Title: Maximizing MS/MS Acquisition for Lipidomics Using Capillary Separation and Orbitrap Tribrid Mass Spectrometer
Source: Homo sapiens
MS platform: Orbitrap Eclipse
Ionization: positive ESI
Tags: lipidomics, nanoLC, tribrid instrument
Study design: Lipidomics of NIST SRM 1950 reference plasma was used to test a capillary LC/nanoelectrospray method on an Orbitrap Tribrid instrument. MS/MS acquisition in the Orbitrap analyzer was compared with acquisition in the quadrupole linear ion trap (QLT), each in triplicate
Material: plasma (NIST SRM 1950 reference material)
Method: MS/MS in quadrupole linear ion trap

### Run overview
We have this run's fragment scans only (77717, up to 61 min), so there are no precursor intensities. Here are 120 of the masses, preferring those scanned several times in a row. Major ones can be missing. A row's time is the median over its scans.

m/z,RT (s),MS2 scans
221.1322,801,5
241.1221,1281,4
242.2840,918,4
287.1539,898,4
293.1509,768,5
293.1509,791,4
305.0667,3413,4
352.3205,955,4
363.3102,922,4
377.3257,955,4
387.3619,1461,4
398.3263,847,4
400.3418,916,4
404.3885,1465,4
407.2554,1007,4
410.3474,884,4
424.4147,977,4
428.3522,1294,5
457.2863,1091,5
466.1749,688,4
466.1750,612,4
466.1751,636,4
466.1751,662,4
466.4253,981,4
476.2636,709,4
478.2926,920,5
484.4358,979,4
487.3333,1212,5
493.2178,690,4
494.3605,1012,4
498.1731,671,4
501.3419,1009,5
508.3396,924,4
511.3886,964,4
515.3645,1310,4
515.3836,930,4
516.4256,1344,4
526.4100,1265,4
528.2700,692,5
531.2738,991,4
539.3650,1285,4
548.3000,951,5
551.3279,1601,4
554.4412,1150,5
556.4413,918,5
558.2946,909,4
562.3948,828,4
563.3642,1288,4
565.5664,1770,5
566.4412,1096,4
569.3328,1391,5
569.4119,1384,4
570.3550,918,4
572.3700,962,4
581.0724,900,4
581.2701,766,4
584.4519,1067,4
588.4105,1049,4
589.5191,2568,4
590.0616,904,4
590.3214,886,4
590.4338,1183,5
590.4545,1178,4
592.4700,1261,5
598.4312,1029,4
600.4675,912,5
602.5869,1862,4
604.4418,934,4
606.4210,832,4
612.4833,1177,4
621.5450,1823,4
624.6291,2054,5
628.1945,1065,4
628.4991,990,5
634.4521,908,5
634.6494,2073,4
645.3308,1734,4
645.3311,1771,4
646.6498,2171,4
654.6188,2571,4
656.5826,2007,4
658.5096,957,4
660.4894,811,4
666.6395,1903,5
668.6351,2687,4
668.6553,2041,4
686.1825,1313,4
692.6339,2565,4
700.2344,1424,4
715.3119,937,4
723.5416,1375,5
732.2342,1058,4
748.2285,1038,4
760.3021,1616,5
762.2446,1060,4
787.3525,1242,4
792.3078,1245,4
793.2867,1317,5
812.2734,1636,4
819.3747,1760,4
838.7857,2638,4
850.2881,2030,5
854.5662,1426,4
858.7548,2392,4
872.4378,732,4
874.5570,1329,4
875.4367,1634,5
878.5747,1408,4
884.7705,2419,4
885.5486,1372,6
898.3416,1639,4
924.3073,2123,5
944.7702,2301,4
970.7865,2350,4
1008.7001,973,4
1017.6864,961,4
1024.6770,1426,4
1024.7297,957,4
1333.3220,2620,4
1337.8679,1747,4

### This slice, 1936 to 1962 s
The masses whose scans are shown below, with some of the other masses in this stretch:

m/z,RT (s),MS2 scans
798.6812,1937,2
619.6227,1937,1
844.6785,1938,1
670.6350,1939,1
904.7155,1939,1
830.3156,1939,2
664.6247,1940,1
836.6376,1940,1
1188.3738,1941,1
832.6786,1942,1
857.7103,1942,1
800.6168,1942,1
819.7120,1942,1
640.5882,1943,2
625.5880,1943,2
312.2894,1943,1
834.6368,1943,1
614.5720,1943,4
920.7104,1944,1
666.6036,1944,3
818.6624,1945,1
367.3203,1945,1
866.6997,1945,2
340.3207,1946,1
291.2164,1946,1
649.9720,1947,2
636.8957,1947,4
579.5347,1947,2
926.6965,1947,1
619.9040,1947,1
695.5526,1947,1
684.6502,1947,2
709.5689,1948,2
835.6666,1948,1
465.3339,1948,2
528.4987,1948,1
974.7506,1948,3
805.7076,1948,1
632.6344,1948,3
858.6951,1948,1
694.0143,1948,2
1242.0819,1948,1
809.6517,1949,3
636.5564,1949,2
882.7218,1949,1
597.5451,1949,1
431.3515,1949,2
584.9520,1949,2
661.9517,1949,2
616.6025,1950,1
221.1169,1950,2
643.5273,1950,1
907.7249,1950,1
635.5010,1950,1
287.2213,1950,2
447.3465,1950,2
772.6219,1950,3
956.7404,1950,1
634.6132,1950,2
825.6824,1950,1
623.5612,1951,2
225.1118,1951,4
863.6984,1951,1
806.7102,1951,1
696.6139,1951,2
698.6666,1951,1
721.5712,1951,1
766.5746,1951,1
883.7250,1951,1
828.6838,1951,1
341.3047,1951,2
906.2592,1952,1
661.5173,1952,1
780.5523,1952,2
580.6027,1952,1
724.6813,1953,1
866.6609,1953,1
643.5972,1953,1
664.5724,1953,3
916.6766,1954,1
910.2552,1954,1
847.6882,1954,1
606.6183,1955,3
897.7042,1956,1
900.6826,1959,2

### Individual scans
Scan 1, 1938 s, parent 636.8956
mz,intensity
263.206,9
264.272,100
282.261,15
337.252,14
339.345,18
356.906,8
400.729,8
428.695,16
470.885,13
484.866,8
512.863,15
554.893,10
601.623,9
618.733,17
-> Likely inorganic or metal-containing ion. Confidence 0.65.

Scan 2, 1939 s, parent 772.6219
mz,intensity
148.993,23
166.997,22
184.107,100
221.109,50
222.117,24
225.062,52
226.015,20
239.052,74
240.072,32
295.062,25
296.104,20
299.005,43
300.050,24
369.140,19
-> Tentative composition C44H87NO7P+.

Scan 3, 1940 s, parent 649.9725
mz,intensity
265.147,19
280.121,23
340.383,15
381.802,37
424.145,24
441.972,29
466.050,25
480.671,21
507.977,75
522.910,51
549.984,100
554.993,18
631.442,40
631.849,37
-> Likely inorganic or metal-containing ion. Confidence 0.65.

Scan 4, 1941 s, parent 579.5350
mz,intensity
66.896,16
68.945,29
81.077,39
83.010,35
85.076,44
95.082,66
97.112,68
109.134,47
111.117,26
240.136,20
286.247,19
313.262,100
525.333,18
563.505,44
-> Tentative composition C37H71O4+. Much of the strong signal is not assigned to this ion.

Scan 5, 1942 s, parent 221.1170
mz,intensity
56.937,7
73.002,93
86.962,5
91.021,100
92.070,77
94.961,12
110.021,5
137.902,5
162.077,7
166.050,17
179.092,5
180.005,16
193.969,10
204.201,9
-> Unassigned.

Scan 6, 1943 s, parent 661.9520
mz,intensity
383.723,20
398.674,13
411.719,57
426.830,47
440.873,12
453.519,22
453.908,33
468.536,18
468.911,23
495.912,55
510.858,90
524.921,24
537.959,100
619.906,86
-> Likely inorganic or metal-containing ion. Confidence 0.65.

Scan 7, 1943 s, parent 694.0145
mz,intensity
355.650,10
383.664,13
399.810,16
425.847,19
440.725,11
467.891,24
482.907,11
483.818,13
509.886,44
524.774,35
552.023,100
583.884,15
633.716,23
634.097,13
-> Likely inorganic or metal-containing ion. Confidence 0.65.

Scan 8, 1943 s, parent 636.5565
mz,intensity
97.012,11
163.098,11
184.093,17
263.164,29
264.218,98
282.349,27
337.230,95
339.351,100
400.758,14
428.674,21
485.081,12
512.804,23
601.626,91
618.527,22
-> Tentative composition C37H75NNaO5+. This ion alone may not settle the call. Much of the strong signal is not assigned to this ion.

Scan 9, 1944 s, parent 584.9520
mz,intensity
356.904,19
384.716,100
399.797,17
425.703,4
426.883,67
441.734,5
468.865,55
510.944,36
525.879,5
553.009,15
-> Likely inorganic or metal-containing ion. Confidence 0.65.

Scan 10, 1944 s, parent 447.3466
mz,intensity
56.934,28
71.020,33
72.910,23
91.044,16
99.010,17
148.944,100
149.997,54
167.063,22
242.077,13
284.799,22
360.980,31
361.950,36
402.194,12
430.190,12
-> Tentative composition C28H47O4+. Much of the strong signal is not assigned to this ion.

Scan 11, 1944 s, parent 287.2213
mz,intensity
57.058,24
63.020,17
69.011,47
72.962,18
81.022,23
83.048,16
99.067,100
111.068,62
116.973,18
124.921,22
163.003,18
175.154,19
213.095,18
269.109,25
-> Tentative composition C16H31O4+. This scan alone may not settle the call. Much of the strong signal is not assigned to this ion.

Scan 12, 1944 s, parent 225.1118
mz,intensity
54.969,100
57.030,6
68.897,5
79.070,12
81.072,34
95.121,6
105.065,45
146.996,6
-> Tentative composition C12H17O4+. This scan alone may not settle the call. Much of the strong signal is not assigned to this ion.

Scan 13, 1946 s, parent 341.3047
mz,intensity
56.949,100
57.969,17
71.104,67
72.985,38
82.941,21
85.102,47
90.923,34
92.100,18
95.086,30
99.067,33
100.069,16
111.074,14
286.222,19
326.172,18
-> Tentative composition C21H41O3+. Much of the strong signal is not assigned to this ion.

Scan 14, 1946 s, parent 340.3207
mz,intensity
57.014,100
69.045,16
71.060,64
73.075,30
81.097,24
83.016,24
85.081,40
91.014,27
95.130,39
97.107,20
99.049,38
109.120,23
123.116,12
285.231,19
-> Not annotated.

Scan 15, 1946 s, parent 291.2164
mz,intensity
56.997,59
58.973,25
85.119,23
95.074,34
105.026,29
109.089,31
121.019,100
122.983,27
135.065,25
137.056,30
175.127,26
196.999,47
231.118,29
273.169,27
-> Not annotated.

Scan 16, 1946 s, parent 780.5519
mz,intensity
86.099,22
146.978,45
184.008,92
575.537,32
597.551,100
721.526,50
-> Tentative composition C42H80NNaO8P+.

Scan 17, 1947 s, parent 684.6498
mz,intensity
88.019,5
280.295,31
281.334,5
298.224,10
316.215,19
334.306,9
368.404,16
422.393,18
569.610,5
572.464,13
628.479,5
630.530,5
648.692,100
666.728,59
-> Tentative composition C42H86NO5+. Much of the strong signal is not assigned to this ion.

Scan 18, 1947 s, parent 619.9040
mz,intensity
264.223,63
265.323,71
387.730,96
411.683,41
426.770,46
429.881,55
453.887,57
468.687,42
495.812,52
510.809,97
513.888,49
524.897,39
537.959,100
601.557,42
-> Likely inorganic or metal-containing ion. Confidence 0.65.

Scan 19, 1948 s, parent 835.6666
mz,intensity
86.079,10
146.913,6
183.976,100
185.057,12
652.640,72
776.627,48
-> Likely formula C47H93N2O6P ([M+Na]+, ion C47H93N2NaO6P+). Confidence 0.84. Class: Sphingolipids. This scan alone may not settle the call.
Assigned peaks: 183.976: C4H4NNaO4P+

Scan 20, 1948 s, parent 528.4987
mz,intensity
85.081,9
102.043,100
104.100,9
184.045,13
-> Tentative composition C32H66NO4+. Much of the strong signal is not assigned to this ion.

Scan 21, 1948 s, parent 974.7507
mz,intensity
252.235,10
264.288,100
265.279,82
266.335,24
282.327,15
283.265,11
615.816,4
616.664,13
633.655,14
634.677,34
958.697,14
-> Tentative composition C54H104NO13+. This scan alone may not settle the call.

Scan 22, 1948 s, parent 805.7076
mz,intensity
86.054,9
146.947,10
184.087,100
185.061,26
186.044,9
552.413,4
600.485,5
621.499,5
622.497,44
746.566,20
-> Likely the lipid SM 41:0;O2 (C46H95N2O6P, [M+H]+). The selected precursor is its M+2 isotope peak. Confidence 0.72.

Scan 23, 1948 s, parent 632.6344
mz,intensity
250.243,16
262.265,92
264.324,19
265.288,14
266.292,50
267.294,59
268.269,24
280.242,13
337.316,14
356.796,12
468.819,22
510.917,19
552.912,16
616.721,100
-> Tentative composition C42H82NO2+. Much of the strong signal is not assigned to this ion.

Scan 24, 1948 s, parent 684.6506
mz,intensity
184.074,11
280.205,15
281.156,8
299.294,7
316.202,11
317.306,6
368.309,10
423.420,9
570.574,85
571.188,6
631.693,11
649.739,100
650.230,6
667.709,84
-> Tentative composition C42H86NO5+. Much of the strong signal is not assigned to this ion.

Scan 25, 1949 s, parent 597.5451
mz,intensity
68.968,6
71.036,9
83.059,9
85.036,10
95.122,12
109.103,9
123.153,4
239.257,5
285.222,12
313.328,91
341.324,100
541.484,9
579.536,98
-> Tentative composition C37H73O5+.

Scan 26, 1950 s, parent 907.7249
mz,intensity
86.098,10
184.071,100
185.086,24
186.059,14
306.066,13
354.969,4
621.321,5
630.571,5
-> Tentative composition C53H100N2O7P+.

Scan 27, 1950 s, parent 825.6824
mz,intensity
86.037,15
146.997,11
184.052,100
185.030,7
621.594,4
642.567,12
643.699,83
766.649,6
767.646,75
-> Lipid SM 41:0;O2 (C46H95N2O6P, [M+Na]+); chains and positions are not fixed. This ion alone may not settle the call. Confidence 0.91.
Assigned peaks: 621.594: C44H77O+

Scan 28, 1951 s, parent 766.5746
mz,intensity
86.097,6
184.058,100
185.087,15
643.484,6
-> Tentative composition C44H81NO7P+.

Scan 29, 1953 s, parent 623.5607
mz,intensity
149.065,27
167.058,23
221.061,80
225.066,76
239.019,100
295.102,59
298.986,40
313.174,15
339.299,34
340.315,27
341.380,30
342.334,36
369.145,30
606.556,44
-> Tentative composition C39H75O5+. This ion alone may not settle the call. Much of the strong signal is not assigned to this ion.

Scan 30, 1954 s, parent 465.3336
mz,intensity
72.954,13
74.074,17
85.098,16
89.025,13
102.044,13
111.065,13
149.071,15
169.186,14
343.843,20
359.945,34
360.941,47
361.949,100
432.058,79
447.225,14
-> Tentative composition C26H50KO4+. This ion alone may not settle the call. Much of the strong signal is not assigned to this ion.

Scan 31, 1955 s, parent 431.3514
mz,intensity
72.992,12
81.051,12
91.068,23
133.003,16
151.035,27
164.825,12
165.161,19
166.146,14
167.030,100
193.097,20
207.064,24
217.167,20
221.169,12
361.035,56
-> No annotation.

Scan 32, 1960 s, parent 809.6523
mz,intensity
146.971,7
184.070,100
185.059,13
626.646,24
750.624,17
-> Tentative composition C47H90N2O6P+.

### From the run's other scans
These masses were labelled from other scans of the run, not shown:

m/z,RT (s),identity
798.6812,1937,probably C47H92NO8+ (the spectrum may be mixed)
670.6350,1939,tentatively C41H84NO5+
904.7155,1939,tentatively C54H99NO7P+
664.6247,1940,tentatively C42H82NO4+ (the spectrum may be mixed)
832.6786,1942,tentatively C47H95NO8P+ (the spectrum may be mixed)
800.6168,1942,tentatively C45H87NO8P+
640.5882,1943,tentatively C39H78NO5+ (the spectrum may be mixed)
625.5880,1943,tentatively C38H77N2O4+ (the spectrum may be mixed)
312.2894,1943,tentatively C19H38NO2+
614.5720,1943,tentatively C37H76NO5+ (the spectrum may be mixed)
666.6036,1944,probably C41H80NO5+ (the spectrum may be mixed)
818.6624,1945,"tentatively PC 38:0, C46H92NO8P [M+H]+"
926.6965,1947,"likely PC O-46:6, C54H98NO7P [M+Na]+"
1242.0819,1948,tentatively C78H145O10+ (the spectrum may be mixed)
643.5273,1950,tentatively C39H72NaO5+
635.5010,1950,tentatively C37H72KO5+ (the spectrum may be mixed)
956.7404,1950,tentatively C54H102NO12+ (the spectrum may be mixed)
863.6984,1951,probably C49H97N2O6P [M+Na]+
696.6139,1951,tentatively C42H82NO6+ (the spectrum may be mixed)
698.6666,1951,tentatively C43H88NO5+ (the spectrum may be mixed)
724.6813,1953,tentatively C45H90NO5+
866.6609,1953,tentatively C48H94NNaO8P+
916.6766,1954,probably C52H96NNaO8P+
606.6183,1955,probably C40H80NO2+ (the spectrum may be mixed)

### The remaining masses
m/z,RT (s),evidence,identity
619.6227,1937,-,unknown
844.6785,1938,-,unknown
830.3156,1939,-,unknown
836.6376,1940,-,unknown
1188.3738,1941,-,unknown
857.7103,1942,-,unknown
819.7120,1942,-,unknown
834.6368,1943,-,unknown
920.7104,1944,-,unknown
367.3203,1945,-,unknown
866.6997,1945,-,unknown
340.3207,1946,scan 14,unknown
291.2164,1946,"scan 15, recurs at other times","unknown (perhaps background, or a peak's tail)"
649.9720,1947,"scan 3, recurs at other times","probably an inorganic or metal-containing ion (perhaps background, or a peak's tail)"
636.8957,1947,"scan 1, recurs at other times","probably an inorganic or metal-containing ion (perhaps background, or a peak's tail)"
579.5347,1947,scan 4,tentatively C37H71O4+ (the spectrum may be mixed)
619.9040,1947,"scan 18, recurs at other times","probably an inorganic or metal-containing ion (perhaps background, or a peak's tail)"
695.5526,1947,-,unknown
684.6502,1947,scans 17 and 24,tentatively C42H86NO5+ (the spectrum may be mixed)
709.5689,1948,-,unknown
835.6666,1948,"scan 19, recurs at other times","probably C47H93N2O6P [M+Na]+ (perhaps background, or a peak's tail)"
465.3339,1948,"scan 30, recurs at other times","tentatively C26H50KO4+ (the spectrum may be mixed) (perhaps background, or a peak's tail)"
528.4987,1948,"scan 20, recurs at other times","tentatively C32H66NO4+ (the spectrum may be mixed) (perhaps background, or a peak's tail)"
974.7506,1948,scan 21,tentatively C54H104NO13+
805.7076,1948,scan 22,perhaps an isotope peak of C46H96N2O6P+
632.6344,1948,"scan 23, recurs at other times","tentatively C42H82NO2+ (the spectrum may be mixed) (perhaps background, or a peak's tail)"
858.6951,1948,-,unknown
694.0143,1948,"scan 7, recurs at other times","probably an inorganic or metal-containing ion (perhaps background, or a peak's tail)"
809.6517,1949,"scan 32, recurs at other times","tentatively C47H90N2O6P+ (perhaps background, or a peak's tail)"
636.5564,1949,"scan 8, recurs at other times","tentatively C37H75NNaO5+ (the spectrum may be mixed) (perhaps background, or a peak's tail)"
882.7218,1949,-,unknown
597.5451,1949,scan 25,tentatively C37H73O5+
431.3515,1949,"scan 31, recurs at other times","unknown (perhaps background, or a peak's tail)"
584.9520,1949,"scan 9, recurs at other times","probably an inorganic or metal-containing ion (perhaps background, or a peak's tail)"
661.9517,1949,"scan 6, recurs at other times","probably an inorganic or metal-containing ion (perhaps background, or a peak's tail)"
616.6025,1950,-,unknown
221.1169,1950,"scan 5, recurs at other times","unknown (perhaps background, or a peak's tail)"
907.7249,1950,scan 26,tentatively C53H100N2O7P+
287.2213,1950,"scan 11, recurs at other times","tentatively C16H31O4+ (the spectrum may be mixed) (perhaps background, or a peak's tail)"
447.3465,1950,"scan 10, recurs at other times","tentatively C28H47O4+ (the spectrum may be mixed) (perhaps background, or a peak's tail)"
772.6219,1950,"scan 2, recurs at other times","tentatively C44H87NO7P+ (perhaps background, or a peak's tail)"
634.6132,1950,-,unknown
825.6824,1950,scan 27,"likely SM 41:0;O2, C46H95N2O6P [M+Na]+"
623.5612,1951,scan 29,tentatively C39H75O5+ (the spectrum may be mixed)
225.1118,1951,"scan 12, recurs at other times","tentatively C12H17O4+ (the spectrum may be mixed) (perhaps background, or a peak's tail)"
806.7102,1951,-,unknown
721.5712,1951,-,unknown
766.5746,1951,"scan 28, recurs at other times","tentatively C44H81NO7P+ (perhaps background, or a peak's tail)"
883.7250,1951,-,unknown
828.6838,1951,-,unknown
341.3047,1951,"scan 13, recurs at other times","tentatively C21H41O3+ (the spectrum may be mixed) (perhaps background, or a peak's tail)"
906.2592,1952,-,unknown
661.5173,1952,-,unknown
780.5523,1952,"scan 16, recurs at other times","tentatively C42H80NNaO8P+ (perhaps background, or a peak's tail)"
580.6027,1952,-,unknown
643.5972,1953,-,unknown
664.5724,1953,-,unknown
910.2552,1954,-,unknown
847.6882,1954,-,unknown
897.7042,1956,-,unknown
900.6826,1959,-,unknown